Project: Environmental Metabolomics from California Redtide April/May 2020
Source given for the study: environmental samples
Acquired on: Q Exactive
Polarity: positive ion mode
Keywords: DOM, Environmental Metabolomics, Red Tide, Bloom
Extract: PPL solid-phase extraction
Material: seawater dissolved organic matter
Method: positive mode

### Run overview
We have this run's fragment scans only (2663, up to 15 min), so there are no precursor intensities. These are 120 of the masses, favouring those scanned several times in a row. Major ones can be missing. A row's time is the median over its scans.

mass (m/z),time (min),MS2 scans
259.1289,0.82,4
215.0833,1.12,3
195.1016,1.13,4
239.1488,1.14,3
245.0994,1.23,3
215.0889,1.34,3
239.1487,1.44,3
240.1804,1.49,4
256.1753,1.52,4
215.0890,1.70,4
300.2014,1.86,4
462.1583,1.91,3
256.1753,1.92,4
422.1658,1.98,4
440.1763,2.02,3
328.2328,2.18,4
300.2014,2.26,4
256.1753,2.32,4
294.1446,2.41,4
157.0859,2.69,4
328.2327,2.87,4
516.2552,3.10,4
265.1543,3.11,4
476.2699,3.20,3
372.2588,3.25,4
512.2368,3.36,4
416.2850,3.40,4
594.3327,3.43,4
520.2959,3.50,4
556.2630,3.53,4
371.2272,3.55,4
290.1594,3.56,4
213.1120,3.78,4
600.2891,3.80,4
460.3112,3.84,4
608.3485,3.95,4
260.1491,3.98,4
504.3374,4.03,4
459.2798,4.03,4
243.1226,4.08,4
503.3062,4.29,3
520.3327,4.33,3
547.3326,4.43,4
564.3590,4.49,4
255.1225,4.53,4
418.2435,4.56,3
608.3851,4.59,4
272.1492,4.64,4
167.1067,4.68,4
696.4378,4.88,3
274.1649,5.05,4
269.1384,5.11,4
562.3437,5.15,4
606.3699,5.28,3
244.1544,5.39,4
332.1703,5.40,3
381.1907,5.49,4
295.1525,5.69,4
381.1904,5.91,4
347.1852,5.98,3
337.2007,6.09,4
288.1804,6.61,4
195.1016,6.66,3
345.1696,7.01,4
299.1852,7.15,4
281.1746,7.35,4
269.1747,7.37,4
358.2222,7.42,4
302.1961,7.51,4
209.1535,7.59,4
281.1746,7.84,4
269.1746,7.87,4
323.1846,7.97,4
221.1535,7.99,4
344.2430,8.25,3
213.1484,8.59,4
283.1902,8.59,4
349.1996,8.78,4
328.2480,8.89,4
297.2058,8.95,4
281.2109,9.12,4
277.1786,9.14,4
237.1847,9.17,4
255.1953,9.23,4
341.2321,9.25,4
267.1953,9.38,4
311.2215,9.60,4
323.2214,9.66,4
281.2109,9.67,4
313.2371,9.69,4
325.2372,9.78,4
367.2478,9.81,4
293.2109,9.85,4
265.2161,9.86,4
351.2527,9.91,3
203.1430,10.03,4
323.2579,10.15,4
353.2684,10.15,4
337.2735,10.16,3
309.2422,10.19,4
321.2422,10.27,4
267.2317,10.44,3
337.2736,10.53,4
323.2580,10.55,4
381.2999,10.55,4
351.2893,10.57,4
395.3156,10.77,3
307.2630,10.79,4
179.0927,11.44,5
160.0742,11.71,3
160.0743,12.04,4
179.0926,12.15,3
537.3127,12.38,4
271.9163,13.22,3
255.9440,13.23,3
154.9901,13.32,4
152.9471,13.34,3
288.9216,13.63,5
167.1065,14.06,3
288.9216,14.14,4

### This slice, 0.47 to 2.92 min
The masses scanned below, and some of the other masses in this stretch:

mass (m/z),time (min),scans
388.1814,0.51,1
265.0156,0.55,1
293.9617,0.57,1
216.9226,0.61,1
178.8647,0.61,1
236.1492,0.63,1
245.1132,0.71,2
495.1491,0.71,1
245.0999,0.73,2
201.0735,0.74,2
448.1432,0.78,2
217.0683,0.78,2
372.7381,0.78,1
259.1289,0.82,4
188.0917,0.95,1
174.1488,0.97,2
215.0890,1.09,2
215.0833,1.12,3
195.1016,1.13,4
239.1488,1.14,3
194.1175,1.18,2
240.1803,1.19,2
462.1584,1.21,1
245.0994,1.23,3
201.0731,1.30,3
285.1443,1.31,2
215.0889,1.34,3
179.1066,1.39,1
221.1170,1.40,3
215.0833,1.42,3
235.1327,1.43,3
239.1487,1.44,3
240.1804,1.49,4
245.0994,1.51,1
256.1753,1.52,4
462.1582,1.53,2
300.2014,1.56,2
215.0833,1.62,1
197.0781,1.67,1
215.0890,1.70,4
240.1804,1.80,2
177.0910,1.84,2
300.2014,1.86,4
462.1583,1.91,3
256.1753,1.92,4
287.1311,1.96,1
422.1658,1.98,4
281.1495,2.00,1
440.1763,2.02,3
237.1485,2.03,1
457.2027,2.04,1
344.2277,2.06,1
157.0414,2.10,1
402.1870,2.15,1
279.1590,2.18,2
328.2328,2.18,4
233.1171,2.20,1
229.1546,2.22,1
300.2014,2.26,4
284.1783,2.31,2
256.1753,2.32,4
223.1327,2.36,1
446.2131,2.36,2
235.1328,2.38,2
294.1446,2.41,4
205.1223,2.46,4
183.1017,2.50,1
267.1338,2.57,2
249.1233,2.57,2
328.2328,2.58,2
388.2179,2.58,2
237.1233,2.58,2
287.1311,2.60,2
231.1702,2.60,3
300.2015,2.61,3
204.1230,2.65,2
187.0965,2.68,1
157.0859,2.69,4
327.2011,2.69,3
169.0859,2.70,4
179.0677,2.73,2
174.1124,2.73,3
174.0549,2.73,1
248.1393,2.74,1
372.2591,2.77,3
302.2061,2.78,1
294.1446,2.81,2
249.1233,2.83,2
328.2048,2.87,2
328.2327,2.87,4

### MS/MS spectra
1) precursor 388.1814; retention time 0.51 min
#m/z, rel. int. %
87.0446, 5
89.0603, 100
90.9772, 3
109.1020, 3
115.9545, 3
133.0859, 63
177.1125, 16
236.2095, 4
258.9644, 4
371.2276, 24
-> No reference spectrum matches. Tentative formulas, best first: C14H30NO11+, score 0.75. The first would be C14H26O11 as [M+NH4]+. If C14H30NO11+: fragment formulas: 177.1125 C8H17O4+, 89.0603 C4H9O2+, 87.0446 C4H7O2+.

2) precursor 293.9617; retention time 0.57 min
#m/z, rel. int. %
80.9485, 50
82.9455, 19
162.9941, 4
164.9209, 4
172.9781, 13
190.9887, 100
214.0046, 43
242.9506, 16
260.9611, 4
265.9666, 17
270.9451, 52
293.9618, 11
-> Likely inorganic or metal-containing ion.

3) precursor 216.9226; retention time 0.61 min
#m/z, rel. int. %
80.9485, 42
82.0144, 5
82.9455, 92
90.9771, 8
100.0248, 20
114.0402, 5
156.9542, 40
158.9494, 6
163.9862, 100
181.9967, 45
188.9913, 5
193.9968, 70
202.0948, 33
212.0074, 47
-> Likely inorganic or metal-containing ion.

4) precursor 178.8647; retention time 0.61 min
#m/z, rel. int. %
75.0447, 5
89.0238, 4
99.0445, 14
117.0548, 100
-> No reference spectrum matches. No confident formula.

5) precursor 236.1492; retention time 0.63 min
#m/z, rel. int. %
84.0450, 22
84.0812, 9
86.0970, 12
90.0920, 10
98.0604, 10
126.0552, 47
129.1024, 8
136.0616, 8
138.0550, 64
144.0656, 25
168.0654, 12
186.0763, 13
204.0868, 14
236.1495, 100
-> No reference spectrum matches. No confident formula. Mass differences fit C6H10O4 to 90.0920. Fragments with one fitting formula: 129.1024 C6H13N2O+, 90.0920 C4H12NO+, 86.0970 C5H12N+, 84.0812 C5H10N+. Often a marker: 86.0970 (leucine or isoleucine immonium); isomers are possible.

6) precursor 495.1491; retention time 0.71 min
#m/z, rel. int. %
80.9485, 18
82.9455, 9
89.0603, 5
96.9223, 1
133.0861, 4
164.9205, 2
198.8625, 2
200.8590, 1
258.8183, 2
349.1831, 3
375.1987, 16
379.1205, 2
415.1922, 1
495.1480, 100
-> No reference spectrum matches. No confident formula. Fragments with one fitting formula: 89.0603 C4H9O2+. Often a marker: 89.0603 (polyethylene glycol unit); isomers are possible.

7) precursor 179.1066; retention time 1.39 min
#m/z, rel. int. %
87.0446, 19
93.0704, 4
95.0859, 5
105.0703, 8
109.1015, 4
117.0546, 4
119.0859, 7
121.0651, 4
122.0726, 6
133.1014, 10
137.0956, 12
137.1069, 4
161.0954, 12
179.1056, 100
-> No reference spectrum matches. No confident formula. Mass differences fit C2H4O2 to 119.0859. Fragments with one fitting formula: 121.0651 C8H9O+, 119.0859 C9H11+, 109.1015 C8H13+, 105.0703 C8H9+, 95.0859 C7H11+, 93.0704 C7H9+, 87.0446 C4H7O2+.

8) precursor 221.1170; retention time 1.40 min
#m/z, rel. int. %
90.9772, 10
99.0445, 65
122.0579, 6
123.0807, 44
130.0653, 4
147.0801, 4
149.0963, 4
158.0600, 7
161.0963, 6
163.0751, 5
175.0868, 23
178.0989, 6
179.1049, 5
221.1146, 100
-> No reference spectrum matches. No confident formula. Fragments with one fitting formula: 161.0963 C11H13O+, 99.0445 C5H7O2+.

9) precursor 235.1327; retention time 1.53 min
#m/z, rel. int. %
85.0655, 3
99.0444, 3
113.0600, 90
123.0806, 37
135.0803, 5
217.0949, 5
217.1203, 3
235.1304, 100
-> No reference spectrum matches. Tentative formulas, best first: C14H19O3+, score 0.93. Fragments with one fitting formula: 113.0600 C6H9O2+.

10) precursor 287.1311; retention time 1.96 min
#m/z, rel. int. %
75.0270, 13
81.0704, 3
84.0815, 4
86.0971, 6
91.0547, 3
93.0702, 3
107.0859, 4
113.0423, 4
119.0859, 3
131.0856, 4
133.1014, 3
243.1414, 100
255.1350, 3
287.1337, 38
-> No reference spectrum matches. Tentative formulas, best first: C14H23O4S+, score 0.66. The first would be C14H22O4S as [M+H]+. If C14H23O4S+: fragment formulas: 243.1414 C13H23O2S+, 113.0423 C6H9S+, 75.0270 C3H7S+. Mass differences fit CO2 to 243.1414.

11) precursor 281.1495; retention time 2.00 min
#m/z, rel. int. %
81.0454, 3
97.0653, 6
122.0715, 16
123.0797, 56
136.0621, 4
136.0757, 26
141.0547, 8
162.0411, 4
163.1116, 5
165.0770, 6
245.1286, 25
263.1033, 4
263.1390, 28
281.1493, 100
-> Ion formula C14H21N2O4+; adduct and structure open.
Assigned peaks: 81.0454 C4H5N2+; 97.0653 C6H9O+; 136.0757 C8H10NO+; 141.0547 C7H9O3+; 163.1116 C11H15O+; 245.1286 C14H17N2O2+; 263.1390 C14H19N2O3+; 281.1493 C14H21N2O4+ (precursor)

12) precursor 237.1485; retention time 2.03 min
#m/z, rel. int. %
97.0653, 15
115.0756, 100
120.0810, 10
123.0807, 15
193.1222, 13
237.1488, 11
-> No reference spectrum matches. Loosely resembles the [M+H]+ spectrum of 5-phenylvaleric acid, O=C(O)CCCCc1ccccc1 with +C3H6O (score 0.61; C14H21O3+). Tentative formulas, best first: C14H21O3+, score 0.86. If C14H21O3+: assigned ions: 193.1222 C12H17O2+, 115.0756 C6H11O2+, 97.0653 C6H9O+.

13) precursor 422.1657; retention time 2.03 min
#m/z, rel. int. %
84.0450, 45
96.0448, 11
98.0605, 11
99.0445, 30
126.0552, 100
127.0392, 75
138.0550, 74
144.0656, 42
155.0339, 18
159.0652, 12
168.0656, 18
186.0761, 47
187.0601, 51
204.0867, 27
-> Ion formula C17H28NO11+; adduct and structure open. Likely class: Organooxygen compounds.
Assigned peaks: 84.0450 C4H6NO+; 96.0448 C5H6NO+; 98.0605 C5H8NO+; 99.0445 C5H7O2+; 126.0552 C6H8NO2+; 127.0392 C6H7O3+; 138.0550 C7H8NO2+; 144.0656 C6H10NO3+; 155.0339 C7H7O4+; 159.0652 C7H11O4+; 168.0656 C8H10NO3+; 186.0761 C8H12NO4+; 187.0601 C8H11O5+; 204.0867 C8H14NO5+

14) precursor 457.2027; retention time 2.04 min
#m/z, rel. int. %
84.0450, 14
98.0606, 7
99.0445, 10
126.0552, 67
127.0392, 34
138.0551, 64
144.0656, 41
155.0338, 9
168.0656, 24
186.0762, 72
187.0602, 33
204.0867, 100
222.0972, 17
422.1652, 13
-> C17H33N2O12+; most likely C17H29NO12 as [M+NH4]+. No structure assigned. Likely class: Organooxygen compounds.
Assigned peaks: 84.0450 C4H6NO+; 98.0606 C5H8NO+; 99.0445 C5H7O2+; 126.0552 C6H8NO2+; 127.0392 C6H7O3+; 138.0551 C7H8NO2+; 144.0656 C6H10NO3+; 155.0338 C7H7O4+; 168.0656 C8H10NO3+; 186.0762 C8H12NO4+; 187.0602 C8H11O5+; 204.0867 C8H14NO5+; 222.0972 C8H16NO6+

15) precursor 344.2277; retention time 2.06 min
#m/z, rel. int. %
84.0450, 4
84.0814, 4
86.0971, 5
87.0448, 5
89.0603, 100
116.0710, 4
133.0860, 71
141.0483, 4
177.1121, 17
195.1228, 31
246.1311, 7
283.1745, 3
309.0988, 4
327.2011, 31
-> [M+NH4]+ of C14H30O8; best candidate, uncertain: heptaethylene glycol, OCCOCCOCCOCCOCCOCCOCCO.
Assigned peaks: 87.0448 C4H7O2+; 89.0603 C4H9O2+; 177.1121 C8H17O4+; 195.1228 C8H19O5+
Possible structures for C14H30O8 [M+NH4]+ (probability): 51% heptaethylene glycol, OCCOCCOCCOCCOCCOCCOCCO; 49% not listed

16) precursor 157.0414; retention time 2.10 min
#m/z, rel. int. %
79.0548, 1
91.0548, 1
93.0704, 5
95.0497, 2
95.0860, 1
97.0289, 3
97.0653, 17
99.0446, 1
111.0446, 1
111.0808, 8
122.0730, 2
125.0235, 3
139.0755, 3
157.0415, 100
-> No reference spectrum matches. No confident formula. Fragments with one fitting formula: 97.0653 C6H9O+, 95.0497 C6H7O+, 93.0704 C7H9+, 91.0548 C7H7+, 79.0548 C6H7+.

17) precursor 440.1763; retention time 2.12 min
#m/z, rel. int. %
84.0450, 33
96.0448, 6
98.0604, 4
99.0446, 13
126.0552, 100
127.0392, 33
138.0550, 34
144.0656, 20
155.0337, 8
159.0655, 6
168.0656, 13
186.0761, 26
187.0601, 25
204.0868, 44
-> Appears at about the same time as scan 14, and the two masses fit one molecule, C17H29NO12, as [M+NH4]+ there and [M+H]+ here. That would make the ion C17H30NO12+.
Assigned peaks: 84.0450 C4H6NO+; 96.0448 C5H6NO+; 98.0604 C5H8NO+; 99.0446 C5H7O2+; 126.0552 C6H8NO2+; 127.0392 C6H7O3+; 138.0550 C7H8NO2+; 144.0656 C6H10NO3+; 155.0337 C7H7O4+; 159.0655 C7H11O4+; 168.0656 C8H10NO3+; 186.0761 C8H12NO4+; 187.0601 C8H11O5+; 204.0868 C8H14NO5+

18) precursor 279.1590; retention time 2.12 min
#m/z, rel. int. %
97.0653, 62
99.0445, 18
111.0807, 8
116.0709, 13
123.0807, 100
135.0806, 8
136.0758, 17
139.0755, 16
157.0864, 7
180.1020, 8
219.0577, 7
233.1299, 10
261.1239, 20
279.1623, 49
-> C16H23O4+; most likely C16H22O4 as [M+H]+. No structure assigned.
Assigned peaks: 97.0653 C6H9O+; 99.0445 C5H7O2+; 111.0807 C7H11O+; 139.0755 C8H11O2+; 157.0864 C8H13O3+; 279.1623 C16H23O4+ (precursor)

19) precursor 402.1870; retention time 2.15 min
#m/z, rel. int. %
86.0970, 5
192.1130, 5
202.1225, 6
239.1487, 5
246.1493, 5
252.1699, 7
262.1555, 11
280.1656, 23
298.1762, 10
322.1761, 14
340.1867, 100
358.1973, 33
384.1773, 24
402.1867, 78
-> Tentative composition C17H28N3O8+.

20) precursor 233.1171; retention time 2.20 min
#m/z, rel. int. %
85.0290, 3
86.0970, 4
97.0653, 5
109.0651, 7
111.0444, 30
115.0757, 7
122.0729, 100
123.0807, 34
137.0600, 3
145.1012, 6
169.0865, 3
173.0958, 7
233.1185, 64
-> Ion formula C14H17O3+; adduct and structure open.
Assigned peaks: 97.0653 C6H9O+; 109.0651 C7H9O+; 111.0444 C6H7O2+; 115.0757 C6H11O2+; 122.0729 C8H10O+•; 145.1012 C11H13+; 173.0958 C12H13O+; 233.1185 C14H17O3+ (precursor)

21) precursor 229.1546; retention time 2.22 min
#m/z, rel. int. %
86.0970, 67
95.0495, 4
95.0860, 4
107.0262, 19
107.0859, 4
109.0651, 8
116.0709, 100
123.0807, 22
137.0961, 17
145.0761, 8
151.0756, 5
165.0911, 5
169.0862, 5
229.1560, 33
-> C11H21N2O3+; most likely C11H20N2O3 as [M+H]+. No structure assigned.
Assigned peaks: 86.0970 C5H12N+; 95.0495 C6H7O+; 95.0860 C7H11+; 109.0651 C7H9O+; 116.0709 C5H10NO2+; 145.0761 C9H9N2+; 151.0756 C9H11O2+; 165.0911 C10H13O2+; 169.0862 C9H13O3+; 229.1560 C11H21N2O3+ (precursor)

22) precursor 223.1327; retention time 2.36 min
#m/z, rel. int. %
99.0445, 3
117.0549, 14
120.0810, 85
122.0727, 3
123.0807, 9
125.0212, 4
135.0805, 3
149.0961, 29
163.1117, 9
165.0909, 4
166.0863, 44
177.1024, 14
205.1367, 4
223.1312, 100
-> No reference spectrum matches. No confident formula. Mass differences fit C2H4O2 to 163.1117. Fragments with one fitting formula: 117.0549 C5H9O3+.

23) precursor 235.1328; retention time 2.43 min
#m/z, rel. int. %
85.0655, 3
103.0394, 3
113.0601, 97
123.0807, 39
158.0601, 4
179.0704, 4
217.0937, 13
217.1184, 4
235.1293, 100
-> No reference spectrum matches. Tentative formulas, best first: C14H19O3+, score 0.95. Fragments with one fitting formula: 113.0601 C6H9O2+.

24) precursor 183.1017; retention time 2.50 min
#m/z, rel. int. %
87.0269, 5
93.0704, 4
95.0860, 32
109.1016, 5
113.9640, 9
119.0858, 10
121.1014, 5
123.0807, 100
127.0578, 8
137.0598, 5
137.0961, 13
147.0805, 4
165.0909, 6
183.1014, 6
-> C10H15O3+; most likely C10H14O3 as [M+H]+. No structure assigned.
Assigned peaks: 95.0860 C7H11+; 109.1016 C8H13+; 119.0858 C9H11+; 137.0598 C8H9O2+; 165.0909 C10H13O2+; 183.1014 C10H15O3+ (precursor)

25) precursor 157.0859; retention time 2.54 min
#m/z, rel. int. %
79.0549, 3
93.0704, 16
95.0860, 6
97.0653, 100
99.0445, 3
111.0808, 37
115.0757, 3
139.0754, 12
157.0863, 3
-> Ion formula C8H13O3+; adduct and structure open. Likely class: Lactones.
Assigned peaks: 93.0704 C7H9+; 95.0860 C7H11+; 97.0653 C6H9O+; 111.0808 C7H11O+; 139.0754 C8H11O2+; 157.0863 C8H13O3+ (precursor)

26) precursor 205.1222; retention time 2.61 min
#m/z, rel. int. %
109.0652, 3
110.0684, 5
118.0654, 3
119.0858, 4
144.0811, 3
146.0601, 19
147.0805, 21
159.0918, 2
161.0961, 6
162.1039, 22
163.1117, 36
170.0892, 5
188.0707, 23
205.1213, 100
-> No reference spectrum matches. No confident formula. Mass differences fit C2H2O to 163.1117. Fragments with one fitting formula: 163.1117 C11H15O+, 159.0918 C10H11N2+, 147.0805 C10H11O+, 146.0601 C9H8NO+, 144.0811 C10H10N+, 119.0858 C9H11+, 109.0652 C7H9O+.

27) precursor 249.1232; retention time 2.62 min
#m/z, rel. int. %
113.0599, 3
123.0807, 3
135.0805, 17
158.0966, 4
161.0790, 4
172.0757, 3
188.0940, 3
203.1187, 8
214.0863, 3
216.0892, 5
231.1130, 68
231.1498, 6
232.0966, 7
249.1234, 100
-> Ion formula C13H17N2O3+; adduct and structure open.
Assigned peaks: 113.0599 C6H9O2+; 158.0966 C11H12N+; 172.0757 C11H10NO+; 203.1187 C12H15N2O+; 214.0863 C13H12NO2+; 231.1130 C13H15N2O2+; 232.0966 C13H14NO3+; 249.1234 C13H17N2O3+ (precursor)

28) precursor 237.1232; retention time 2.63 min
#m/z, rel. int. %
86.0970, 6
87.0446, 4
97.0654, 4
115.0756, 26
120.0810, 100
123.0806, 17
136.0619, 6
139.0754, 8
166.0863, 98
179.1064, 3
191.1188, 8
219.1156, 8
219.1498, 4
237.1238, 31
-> Tentatively Ala-phe, CC(N)C(=O)NC(Cc1ccccc1)C(=O)O or a related isomer (C12H16N2O3, [M+H]+). Likely class: Carboxylic acids and derivatives.
Assigned peaks: 86.0970 C5H12N+; 115.0756 C6H11O2+; 120.0810 C8H10N+; 139.0754 C8H11O2+; 166.0863 C9H12NO2+; 191.1188 C11H15N2O+; 237.1238 C12H17N2O3+ (precursor)
Possible structures for C12H16N2O3 [M+H]+ (probability): 14% Ala-phe, CC(N)C(=O)NC(Cc1ccccc1)C(=O)O; 86% not listed

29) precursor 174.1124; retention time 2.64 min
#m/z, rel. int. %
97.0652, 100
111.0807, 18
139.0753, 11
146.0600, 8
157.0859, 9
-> C8H16NO3+; most likely C8H12O3 as [M+NH4]+. No structure assigned.
Assigned peaks: 97.0652 C6H9O+; 111.0807 C7H11O+; 139.0753 C8H11O2+; 157.0859 C8H13O3+

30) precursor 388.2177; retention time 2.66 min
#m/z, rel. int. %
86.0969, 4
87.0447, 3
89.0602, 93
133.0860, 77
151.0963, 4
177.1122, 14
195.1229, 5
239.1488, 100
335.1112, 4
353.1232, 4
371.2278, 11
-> C15H34NO10+; most likely C15H30O10 as [M+NH4]+. No structure assigned.
Assigned peaks: 89.0602 C4H9O2+; 177.1122 C8H17O4+; 195.1229 C8H19O5+; 239.1488 C10H23O6+

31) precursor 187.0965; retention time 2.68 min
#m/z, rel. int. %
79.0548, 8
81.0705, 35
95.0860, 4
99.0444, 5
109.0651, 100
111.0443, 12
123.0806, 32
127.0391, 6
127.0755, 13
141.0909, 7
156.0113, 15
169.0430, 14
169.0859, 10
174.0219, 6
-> Ion formula C9H15O4+; adduct and structure open.
Assigned peaks: 79.0548 C6H7+; 81.0705 C6H9+; 95.0860 C7H11+; 99.0444 C5H7O2+; 109.0651 C7H9O+; 111.0443 C6H7O2+; 127.0391 C6H7O3+; 127.0755 C7H11O2+; 141.0909 C8H13O2+; 169.0859 C9H13O3+

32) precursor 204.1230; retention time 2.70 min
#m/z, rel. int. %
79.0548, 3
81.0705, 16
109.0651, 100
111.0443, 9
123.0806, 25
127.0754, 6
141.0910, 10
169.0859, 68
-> Ion formula C9H18NO4+; adduct and structure open. Likely class: Lactones.
Assigned peaks: 81.0705 C6H9+; 109.0651 C7H9O+; 111.0443 C6H7O2+; 127.0754 C7H11O2+; 141.0910 C8H13O2+; 169.0859 C9H13O3+

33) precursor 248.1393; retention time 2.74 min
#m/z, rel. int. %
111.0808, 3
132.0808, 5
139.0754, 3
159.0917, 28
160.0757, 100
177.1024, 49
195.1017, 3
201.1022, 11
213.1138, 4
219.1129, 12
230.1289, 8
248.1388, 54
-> Tentatively 3-amino-N-[2-(5-hydroxy-1H-indol-3-yl)ethyl]propanamide, NCCC(=O)NCCc1c[nH]c2ccc(O)cc12 or a related isomer (C13H17N3O2, [M+H]+).
Assigned peaks: 132.0808 C9H10N+; 159.0917 C10H11N2+; 160.0757 C10H10NO+; 177.1024 C10H13N2O+; 201.1022 C12H13N2O+; 219.1129 C12H15N2O2+; 230.1289 C13H16N3O+; 248.1388 C13H18N3O2+ (precursor)
Possible structures for C13H17N3O2 [M+H]+ (probability): 33% 3-amino-N-[2-(5-hydroxy-1H-indol-3-yl)ethyl]propanamide, NCCC(=O)NCCc1c[nH]c2ccc(O)cc12; 67% not listed

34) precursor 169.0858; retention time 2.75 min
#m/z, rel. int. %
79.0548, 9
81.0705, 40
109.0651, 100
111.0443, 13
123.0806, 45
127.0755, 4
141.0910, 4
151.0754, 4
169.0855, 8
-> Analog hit: Vanylglycol | COc1cc(C(O)CO)ccc1O | [M+H-H2O]+ | delta +2.0157 | +H2. Ion formula C9H13O3+. Treat the relationship as a lead only.
Assigned peaks: 79.0548 C6H7+; 81.0705 C6H9+; 109.0651 C7H9O+; 111.0443 C6H7O2+; 127.0755 C7H11O2+; 151.0754 C9H11O2+; 169.0855 C9H13O3+ (precursor)

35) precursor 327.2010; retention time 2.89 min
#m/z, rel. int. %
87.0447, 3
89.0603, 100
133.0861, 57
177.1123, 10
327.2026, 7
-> Ion formula C14H31O8+; adduct and structure open.
Assigned peaks: 89.0603 C4H9O2+; 177.1123 C8H17O4+; 327.2026 C14H31O8+ (precursor)

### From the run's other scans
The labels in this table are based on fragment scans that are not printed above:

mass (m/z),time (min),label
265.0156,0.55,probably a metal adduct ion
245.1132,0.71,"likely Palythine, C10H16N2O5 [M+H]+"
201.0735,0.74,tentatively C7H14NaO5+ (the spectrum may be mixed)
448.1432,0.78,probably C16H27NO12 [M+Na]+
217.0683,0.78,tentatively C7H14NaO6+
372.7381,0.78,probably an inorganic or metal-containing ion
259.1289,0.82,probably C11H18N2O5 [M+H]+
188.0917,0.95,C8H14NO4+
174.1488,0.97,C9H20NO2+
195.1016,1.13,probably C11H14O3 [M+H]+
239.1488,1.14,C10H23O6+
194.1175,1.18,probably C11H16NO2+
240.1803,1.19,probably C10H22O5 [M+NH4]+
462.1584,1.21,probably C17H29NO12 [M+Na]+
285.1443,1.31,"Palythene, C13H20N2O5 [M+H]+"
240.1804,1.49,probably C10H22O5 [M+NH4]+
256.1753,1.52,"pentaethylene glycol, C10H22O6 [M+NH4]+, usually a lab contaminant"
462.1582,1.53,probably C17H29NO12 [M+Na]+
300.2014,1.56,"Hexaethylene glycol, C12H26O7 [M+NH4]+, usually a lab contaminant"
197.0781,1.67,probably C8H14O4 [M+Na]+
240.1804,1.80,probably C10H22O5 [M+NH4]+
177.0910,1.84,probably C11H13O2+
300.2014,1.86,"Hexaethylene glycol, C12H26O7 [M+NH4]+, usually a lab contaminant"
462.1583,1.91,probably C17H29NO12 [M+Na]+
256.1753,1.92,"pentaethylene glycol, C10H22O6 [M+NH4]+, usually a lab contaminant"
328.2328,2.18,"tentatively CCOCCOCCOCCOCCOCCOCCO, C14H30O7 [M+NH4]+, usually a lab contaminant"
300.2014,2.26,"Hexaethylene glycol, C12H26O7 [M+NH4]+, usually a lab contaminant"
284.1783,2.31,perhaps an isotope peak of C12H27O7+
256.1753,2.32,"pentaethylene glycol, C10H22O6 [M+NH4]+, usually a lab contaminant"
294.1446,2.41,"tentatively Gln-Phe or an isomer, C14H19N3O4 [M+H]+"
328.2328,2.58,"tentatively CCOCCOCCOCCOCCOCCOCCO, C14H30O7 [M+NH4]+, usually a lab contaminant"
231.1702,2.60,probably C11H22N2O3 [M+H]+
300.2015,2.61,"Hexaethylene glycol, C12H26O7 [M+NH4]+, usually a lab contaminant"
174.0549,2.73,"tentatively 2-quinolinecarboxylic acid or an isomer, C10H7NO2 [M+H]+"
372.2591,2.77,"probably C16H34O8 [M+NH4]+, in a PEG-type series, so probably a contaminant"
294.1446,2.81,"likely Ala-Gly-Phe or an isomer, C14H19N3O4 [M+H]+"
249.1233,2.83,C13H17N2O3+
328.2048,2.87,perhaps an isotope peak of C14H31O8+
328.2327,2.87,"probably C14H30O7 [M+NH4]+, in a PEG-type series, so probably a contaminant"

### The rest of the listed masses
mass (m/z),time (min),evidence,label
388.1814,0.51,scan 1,unassigned
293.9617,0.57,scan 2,probably an inorganic or metal-containing ion
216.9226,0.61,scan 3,probably an inorganic or metal-containing ion
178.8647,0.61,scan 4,unassigned
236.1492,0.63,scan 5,unassigned
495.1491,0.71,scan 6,unassigned
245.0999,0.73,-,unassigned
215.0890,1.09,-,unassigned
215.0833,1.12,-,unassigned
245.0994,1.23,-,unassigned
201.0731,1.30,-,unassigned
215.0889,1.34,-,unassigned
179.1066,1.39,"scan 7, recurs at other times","unassigned (perhaps background, or a peak's tail)"
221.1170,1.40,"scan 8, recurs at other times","unassigned (perhaps background, or a peak's tail)"
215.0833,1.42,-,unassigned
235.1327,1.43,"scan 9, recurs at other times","unassigned (perhaps background, or a peak's tail)"
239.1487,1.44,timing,"probably [M+H]+ of the molecule that gives 256.1753 (pentaethylene glycol), usually a lab contaminant"
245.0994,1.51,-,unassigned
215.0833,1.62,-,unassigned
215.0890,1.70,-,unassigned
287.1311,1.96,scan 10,unassigned
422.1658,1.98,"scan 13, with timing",probably [M+H-H2O]+ of the molecule that gives 440.1763 (C17H29NO12)
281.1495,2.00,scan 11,C14H21N2O4+
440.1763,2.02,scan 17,probably C17H29NO12 [M+H]+
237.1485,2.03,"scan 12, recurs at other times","unassigned (perhaps background, or a peak's tail)"
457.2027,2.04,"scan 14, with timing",probably [M+NH4]+ of the molecule that gives 440.1763 (C17H29NO12)
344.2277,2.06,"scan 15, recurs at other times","tentatively heptaethylene glycol, C14H30O8 [M+NH4]+, usually a lab contaminant (perhaps background, or a peak's tail)"
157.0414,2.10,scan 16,unassigned
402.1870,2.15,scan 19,tentatively C17H28N3O8+
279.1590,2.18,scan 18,probably C16H22O4 [M+H]+
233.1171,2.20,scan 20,C14H17O3+
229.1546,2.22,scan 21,probably C11H20N2O3 [M+H]+
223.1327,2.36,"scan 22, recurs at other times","unassigned (perhaps background, or a peak's tail)"
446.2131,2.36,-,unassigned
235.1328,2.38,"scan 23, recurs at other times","unassigned (perhaps background, or a peak's tail)"
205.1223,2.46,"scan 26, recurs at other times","unassigned (perhaps background, or a peak's tail)"
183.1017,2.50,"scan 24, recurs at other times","probably C10H14O3 [M+H]+ (perhaps background, or a peak's tail)"
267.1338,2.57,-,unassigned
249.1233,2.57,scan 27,C13H17N2O3+
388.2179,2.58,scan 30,probably C15H30O10 [M+NH4]+
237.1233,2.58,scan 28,"tentatively Ala-phe or an isomer, C12H16N2O3 [M+H]+"
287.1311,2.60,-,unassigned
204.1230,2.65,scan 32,C9H18NO4+
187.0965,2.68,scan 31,C9H15O4+
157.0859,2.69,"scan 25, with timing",probably [M+H]+ of the molecule that gives 174.1124 (C8H12O3)
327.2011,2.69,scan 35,"C14H31O8+, in a PEG-type series, so probably a contaminant"
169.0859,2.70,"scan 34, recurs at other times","C9H13O3+ (perhaps background, or a peak's tail)"
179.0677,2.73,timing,probably [M+Na]+ of the molecule that gives 174.1124 (C8H12O3)
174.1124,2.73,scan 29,probably C8H12O3 [M+NH4]+
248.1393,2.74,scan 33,"tentatively 3-amino-N-[2-(5-hydroxy-1H-indol-3-yl)ethyl]propanamide or an isomer, C13H17N3O2 [M+H]+"
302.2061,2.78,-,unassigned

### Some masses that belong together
- At 1.52 min, 2 masses probably come from one molecule, pentaethylene glycol (C10H22O6), usually a lab contaminant: 256.1753 [M+NH4]+ and 239.1487 [M+H]+.
- At 2.02 min, 3 masses probably come from one molecule, C17H29NO12: 440.1763 [M+H]+, 457.2027 [M+NH4]+ and 422.1658 [M+H-H2O]+.
- At 2.73 min, 3 masses probably come from one molecule, C8H12O3: 174.1124 [M+NH4]+, 157.0859 [M+H]+ and 179.0677 [M+Na]+.